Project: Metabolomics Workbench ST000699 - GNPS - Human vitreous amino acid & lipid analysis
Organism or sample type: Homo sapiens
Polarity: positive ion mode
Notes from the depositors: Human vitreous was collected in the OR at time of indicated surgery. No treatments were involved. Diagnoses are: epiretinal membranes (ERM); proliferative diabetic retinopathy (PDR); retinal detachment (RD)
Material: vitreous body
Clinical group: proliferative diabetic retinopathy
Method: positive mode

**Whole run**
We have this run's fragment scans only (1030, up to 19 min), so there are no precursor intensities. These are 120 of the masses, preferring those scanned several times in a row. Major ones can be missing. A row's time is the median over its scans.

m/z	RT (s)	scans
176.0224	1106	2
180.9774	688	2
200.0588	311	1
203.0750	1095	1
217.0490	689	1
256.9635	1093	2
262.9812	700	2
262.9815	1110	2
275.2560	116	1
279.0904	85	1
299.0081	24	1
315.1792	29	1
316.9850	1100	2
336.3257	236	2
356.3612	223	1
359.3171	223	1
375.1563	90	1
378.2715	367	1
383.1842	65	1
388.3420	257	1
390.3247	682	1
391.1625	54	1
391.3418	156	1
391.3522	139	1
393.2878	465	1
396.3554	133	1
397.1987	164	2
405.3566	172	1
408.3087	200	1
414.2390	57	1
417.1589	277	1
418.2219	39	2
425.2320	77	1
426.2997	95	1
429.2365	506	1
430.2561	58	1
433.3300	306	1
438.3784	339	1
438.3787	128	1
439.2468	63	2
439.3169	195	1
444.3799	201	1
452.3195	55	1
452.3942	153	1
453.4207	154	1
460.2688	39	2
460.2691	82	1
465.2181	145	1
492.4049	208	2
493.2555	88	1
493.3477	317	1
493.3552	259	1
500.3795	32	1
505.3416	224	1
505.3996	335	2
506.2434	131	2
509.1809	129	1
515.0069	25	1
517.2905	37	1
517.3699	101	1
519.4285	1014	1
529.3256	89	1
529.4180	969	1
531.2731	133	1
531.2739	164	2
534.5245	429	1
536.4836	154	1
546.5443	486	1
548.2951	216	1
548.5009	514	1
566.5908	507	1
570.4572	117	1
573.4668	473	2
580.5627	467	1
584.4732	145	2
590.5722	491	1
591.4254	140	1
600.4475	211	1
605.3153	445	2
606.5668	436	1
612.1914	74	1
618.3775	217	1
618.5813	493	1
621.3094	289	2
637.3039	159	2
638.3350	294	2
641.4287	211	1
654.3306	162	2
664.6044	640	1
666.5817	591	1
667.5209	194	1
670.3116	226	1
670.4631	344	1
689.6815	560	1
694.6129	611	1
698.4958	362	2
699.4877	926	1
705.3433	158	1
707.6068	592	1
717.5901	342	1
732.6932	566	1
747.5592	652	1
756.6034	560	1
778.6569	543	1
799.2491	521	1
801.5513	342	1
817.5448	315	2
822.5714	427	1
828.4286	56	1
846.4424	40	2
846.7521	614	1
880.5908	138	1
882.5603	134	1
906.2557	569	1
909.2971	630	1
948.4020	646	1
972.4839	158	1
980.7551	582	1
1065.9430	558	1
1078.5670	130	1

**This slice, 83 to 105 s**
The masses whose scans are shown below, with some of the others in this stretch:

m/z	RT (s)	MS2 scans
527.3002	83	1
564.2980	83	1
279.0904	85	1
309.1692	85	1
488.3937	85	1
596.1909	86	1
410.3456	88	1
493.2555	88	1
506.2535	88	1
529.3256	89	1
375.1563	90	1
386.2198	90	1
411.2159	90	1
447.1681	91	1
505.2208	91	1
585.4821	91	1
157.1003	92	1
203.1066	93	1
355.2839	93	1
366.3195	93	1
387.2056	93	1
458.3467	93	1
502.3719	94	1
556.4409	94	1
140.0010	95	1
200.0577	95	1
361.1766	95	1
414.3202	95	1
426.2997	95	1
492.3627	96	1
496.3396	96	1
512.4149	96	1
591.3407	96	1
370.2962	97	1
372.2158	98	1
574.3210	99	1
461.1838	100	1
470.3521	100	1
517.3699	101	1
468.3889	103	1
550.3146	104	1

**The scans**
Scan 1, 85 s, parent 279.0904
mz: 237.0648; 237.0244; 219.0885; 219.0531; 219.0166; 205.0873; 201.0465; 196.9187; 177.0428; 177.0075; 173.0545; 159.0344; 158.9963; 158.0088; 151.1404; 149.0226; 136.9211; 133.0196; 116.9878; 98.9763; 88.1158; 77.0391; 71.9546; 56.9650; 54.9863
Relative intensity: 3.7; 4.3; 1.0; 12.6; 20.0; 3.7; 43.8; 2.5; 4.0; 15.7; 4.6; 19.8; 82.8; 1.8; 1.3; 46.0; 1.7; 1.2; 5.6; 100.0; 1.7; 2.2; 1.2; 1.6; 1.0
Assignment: Reads as metal adduct ion. Estimated probability 0.56.

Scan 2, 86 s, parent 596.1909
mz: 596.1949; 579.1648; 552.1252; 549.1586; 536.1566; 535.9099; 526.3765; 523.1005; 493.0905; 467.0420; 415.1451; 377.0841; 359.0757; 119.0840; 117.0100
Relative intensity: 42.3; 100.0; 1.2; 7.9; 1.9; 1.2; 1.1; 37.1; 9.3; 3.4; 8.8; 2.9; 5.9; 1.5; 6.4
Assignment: Mass differences fit NH3 to 579.1648.

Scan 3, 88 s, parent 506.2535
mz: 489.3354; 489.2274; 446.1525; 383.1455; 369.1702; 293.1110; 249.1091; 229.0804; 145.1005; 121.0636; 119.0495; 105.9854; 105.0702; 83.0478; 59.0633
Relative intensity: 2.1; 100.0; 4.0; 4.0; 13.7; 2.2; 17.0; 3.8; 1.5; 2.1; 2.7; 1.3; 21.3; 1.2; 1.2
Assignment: Tentative composition C30H36NO6+. Estimated probability 0.57.
Peaks: 105.0702 = C8H9+ | 369.1702 = C22H25O5+ | 489.2274 = C30H33O6+ (NH3 lost)

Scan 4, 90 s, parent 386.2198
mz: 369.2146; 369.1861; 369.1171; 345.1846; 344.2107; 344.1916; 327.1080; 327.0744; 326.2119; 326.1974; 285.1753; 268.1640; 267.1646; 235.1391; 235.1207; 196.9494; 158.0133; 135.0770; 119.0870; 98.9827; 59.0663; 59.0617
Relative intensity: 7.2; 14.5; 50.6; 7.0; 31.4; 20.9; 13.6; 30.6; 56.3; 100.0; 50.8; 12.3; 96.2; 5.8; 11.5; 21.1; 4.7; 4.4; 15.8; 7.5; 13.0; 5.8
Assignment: Mass differences fit C2H2O to 344.2107, C2H4O2 to 326.1974.

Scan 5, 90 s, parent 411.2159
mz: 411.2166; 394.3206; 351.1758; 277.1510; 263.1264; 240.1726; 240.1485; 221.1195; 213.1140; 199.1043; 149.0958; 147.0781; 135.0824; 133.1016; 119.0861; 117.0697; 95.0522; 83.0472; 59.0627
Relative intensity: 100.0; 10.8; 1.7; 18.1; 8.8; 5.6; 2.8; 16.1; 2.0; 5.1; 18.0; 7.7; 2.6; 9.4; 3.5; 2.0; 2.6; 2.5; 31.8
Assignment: Fragments with one fitting formula: 133.1016 C10H13+, 119.0861 C9H11+, 117.0697 C9H9+.

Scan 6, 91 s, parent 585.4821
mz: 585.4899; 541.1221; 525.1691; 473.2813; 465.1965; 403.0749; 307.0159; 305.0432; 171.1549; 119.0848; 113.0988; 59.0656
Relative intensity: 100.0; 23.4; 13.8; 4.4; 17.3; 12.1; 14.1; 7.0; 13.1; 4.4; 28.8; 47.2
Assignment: Tentative composition C33H65N2O6+. This ion alone may not settle the call.

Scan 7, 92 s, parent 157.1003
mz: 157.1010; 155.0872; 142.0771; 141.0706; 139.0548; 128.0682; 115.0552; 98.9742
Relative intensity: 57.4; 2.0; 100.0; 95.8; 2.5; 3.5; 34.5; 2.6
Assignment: Ion formula C12H13+; adduct and structure open. Estimated probability 1.00.
Peaks: 115.0552 = C9H7+ (C3H6 lost) | 141.0706 = C11H9+ (CH4 lost) | 142.0771 = C11H10+• | 157.1010 = C12H13+ (precursor)

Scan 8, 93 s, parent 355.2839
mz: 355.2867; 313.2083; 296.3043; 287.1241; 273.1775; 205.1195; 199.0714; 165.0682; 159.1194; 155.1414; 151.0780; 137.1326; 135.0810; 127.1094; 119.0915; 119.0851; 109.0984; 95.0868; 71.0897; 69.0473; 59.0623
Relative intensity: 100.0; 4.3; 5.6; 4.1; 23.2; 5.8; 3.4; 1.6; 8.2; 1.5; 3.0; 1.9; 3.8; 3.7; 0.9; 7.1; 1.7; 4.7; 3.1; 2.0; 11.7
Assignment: Tentative composition C21H39O4+.

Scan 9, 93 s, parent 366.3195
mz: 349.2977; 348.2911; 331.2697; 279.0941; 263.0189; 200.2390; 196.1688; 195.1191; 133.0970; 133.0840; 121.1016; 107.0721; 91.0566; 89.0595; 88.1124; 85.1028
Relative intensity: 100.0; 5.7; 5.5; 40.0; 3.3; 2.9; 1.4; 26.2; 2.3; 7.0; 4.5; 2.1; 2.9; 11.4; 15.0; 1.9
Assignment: Fragments with one fitting formula: 89.0595 C4H9O2+, 88.1124 C5H14N+.

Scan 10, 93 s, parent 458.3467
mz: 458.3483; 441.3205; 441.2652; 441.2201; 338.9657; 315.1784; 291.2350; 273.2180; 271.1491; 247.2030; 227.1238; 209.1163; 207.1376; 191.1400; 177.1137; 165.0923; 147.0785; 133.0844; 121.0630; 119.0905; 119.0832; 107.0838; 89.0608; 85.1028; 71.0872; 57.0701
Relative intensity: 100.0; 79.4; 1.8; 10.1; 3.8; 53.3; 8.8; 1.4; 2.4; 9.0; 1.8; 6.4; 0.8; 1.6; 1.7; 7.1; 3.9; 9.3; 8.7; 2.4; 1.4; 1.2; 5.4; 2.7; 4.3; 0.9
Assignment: Tentative composition C25H48NO6+. The call may need more than this one scan. Estimated probability 0.65.
Possible structures for C25H44O6 [M+NH4]+ (probability): CCCCCCCCCc1ccc(OCCOCCOCCOCCOCCO)cc1 0.15 | something else 0.85
Peaks: 209.1163 = C12H17O3+ | 315.1784 = C16H27O6+ | 441.3205 = C25H45O6+ (NH3 lost) | 458.3483 = C25H48NO6+ (precursor)

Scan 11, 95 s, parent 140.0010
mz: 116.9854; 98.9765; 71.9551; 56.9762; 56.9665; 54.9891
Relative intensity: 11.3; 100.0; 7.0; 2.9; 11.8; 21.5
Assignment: Reads as inorganic or metal-containing ion. Estimated probability 0.80.

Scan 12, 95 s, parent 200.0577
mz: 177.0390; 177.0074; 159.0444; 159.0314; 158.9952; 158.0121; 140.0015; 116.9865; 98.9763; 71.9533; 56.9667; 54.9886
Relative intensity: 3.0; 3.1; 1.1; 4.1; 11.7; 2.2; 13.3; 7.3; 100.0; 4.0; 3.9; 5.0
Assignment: Likely calcium adduct ion: CaC7H14NO3+. Estimated probability 0.58.

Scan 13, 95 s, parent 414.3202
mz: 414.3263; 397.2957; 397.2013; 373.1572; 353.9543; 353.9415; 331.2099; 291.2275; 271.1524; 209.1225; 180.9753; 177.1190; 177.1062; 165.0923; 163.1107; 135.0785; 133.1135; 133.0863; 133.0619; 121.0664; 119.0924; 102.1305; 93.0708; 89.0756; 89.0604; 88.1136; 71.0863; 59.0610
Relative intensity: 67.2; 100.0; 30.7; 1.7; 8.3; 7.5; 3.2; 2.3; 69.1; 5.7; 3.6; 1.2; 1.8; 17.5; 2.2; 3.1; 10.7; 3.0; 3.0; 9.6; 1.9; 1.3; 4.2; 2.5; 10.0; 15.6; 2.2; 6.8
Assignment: Mass differences fit NH3 to 397.2957. Fragments with one fitting formula: 165.0923 C10H13O2+, 89.0604 C4H9O2+, 59.0610 C2H7N2+.

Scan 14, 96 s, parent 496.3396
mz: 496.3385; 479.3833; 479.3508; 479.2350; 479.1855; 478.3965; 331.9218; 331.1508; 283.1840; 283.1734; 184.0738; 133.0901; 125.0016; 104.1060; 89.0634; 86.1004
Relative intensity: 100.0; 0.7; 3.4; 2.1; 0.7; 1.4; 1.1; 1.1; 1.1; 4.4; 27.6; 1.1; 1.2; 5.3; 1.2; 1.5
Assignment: lysophosphatidylcholine; LPC 16:0; C24H50NO7P; [M+H]+.
Peaks: 104.1060 = C5H14NO+ | 184.0738 = C5H15NO4P+ | 496.3385 = C24H51NO7P+ (precursor)

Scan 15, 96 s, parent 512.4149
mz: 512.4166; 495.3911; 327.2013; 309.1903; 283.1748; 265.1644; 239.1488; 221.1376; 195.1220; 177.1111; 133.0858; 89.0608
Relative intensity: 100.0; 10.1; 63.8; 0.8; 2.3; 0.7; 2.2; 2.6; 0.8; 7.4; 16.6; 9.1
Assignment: Ion C26H58NO8+, likely [M+NH4]+ of C26H54O8; structure open. Estimated probability 0.97. Class: Organooxygen compounds.
Possible structures for C26H54O8 [M+NH4]+ (probability): Dodecylheptaglycol, CCCCCCCCCCCCOCCOCCOCCOCCOCCOCCOCCO 0.18 | CCCCCCCCCCC(C)OCCOCCOCCOCCOCCOCCOCCO (in silico) 0.07 | CCCCCCCC(CCCC)OCCOCCOCCOCCOCCOCCOCCO 0.06 | something else 0.69
Peaks: 89.0608 = C4H9O2+ | 133.0858 = C6H13O3+ | 177.1111 = C8H17O4+ | 221.1376 = C10H21O5+ | 327.2013 = C14H31O8+ | 495.3911 = C26H55O8+ (NH3 lost) | 512.4166 = C26H58NO8+ (precursor)

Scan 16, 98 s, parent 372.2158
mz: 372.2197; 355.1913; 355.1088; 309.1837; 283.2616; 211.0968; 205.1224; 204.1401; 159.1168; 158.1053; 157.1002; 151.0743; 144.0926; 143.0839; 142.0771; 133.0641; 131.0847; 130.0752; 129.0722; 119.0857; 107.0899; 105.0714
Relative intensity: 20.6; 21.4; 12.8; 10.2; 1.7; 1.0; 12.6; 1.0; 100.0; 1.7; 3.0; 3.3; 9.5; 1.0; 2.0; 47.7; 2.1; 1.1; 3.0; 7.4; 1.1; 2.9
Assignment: Ion C22H30NO4+, likely [M+NH4]+ of C22H26O4; structure open. Estimated probability 0.94.
Peaks: 119.0857 = C9H11+ | 133.0641 = C9H9O+ | 159.1168 = C12H15+ | 205.1224 = C13H17O2+ | 309.1837 = C21H25O2+ (CH5NO2 lost) | 355.1913 = C22H27O4+ (NH3 lost) | 372.2197 = C22H30NO4+ (precursor)

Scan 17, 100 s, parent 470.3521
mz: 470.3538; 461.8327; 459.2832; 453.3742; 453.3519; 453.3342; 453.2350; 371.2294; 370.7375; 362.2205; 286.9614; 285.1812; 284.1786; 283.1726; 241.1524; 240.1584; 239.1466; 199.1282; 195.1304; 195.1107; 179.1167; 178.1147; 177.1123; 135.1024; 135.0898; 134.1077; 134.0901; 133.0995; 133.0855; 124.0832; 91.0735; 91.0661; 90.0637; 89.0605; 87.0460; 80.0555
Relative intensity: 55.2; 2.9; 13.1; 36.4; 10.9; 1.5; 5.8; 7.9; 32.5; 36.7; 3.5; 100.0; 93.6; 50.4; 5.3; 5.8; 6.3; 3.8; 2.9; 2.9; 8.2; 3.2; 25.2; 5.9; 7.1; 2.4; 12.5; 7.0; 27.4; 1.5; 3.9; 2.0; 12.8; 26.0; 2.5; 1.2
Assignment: Fragments with one fitting formula: 135.1024 C6H15O3+, 89.0605 C4H9O2+.

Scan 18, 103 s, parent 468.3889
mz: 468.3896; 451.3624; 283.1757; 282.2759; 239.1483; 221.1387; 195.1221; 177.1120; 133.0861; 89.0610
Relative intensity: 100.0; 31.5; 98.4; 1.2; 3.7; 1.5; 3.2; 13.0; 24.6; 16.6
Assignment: Ion C24H54NO7+, likely [M+NH4]+ of C24H50O7; structure open. Estimated probability 0.98. Class: Organooxygen compounds.
Possible structures for C24H50O7 [M+NH4]+ (probability): Hexaethylene glycol monododecyl ether, CCCCCCCCCCCCOCCOCCOCCOCCOCCOCCO 0.45 | CCCCCCCCCCC(C)OCCOCCOCCOCCOCCOCCO (in silico) 0.04 | CCCCCCCC(CCCC)OCCOCCOCCOCCOCCOCCO 0.03 | something else 0.48
Peaks: 283.1757 = C12H27O7+ | 451.3624 = C24H51O7+ (NH3 lost) | 468.3896 = C24H54NO7+ (precursor)

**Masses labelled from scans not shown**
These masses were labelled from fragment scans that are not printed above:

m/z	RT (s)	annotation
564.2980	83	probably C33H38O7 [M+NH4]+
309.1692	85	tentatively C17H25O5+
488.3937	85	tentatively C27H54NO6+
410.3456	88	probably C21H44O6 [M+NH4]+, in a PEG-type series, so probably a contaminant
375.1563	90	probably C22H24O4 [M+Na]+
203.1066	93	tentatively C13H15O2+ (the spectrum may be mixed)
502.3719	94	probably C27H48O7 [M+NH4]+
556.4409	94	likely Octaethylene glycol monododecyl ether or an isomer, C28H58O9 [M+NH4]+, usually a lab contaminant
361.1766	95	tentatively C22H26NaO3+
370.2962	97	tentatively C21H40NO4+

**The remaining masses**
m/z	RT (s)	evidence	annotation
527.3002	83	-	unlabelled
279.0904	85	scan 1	probably a metal adduct ion
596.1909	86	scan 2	unlabelled
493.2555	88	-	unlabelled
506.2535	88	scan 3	tentatively C30H36NO6+
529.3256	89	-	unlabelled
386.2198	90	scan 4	unlabelled
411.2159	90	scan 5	unlabelled
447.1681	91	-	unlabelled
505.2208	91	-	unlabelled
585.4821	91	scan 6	tentatively C33H65N2O6+
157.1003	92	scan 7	C12H13+
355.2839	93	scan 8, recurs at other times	tentatively C21H39O4+ (perhaps background, or a peak's tail)
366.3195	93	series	probably a PEG-type polymer or detergent, one of a series with steps of C2H4O
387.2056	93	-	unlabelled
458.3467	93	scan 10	tentatively C25H48NO6+
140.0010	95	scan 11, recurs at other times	probably an inorganic or metal-containing ion (perhaps background, or a peak's tail)
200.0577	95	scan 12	probably a calcium adduct ion
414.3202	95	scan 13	unlabelled
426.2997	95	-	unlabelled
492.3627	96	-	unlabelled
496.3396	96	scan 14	LPC 16:0, C24H50NO7P [M+H]+
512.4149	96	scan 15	probably C26H54O8 [M+NH4]+, in a PEG-type series, so probably a contaminant
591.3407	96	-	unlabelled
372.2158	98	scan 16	probably C22H26O4 [M+NH4]+
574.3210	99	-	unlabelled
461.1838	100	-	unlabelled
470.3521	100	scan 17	unlabelled
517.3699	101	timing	probably [M+Na]+ of the molecule that gives 512.4149 (C26H54O8), in a PEG-type series, so probably a contaminant
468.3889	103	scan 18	probably C24H50O7 [M+NH4]+, in a PEG-type series, so probably a contaminant
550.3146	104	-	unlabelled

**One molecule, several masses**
- At 96 s, 2 masses probably come from one molecule, C26H54O8, in a PEG-type series, so probably a contaminant: 512.4149 [M+NH4]+ and 517.3699 [M+Na]+.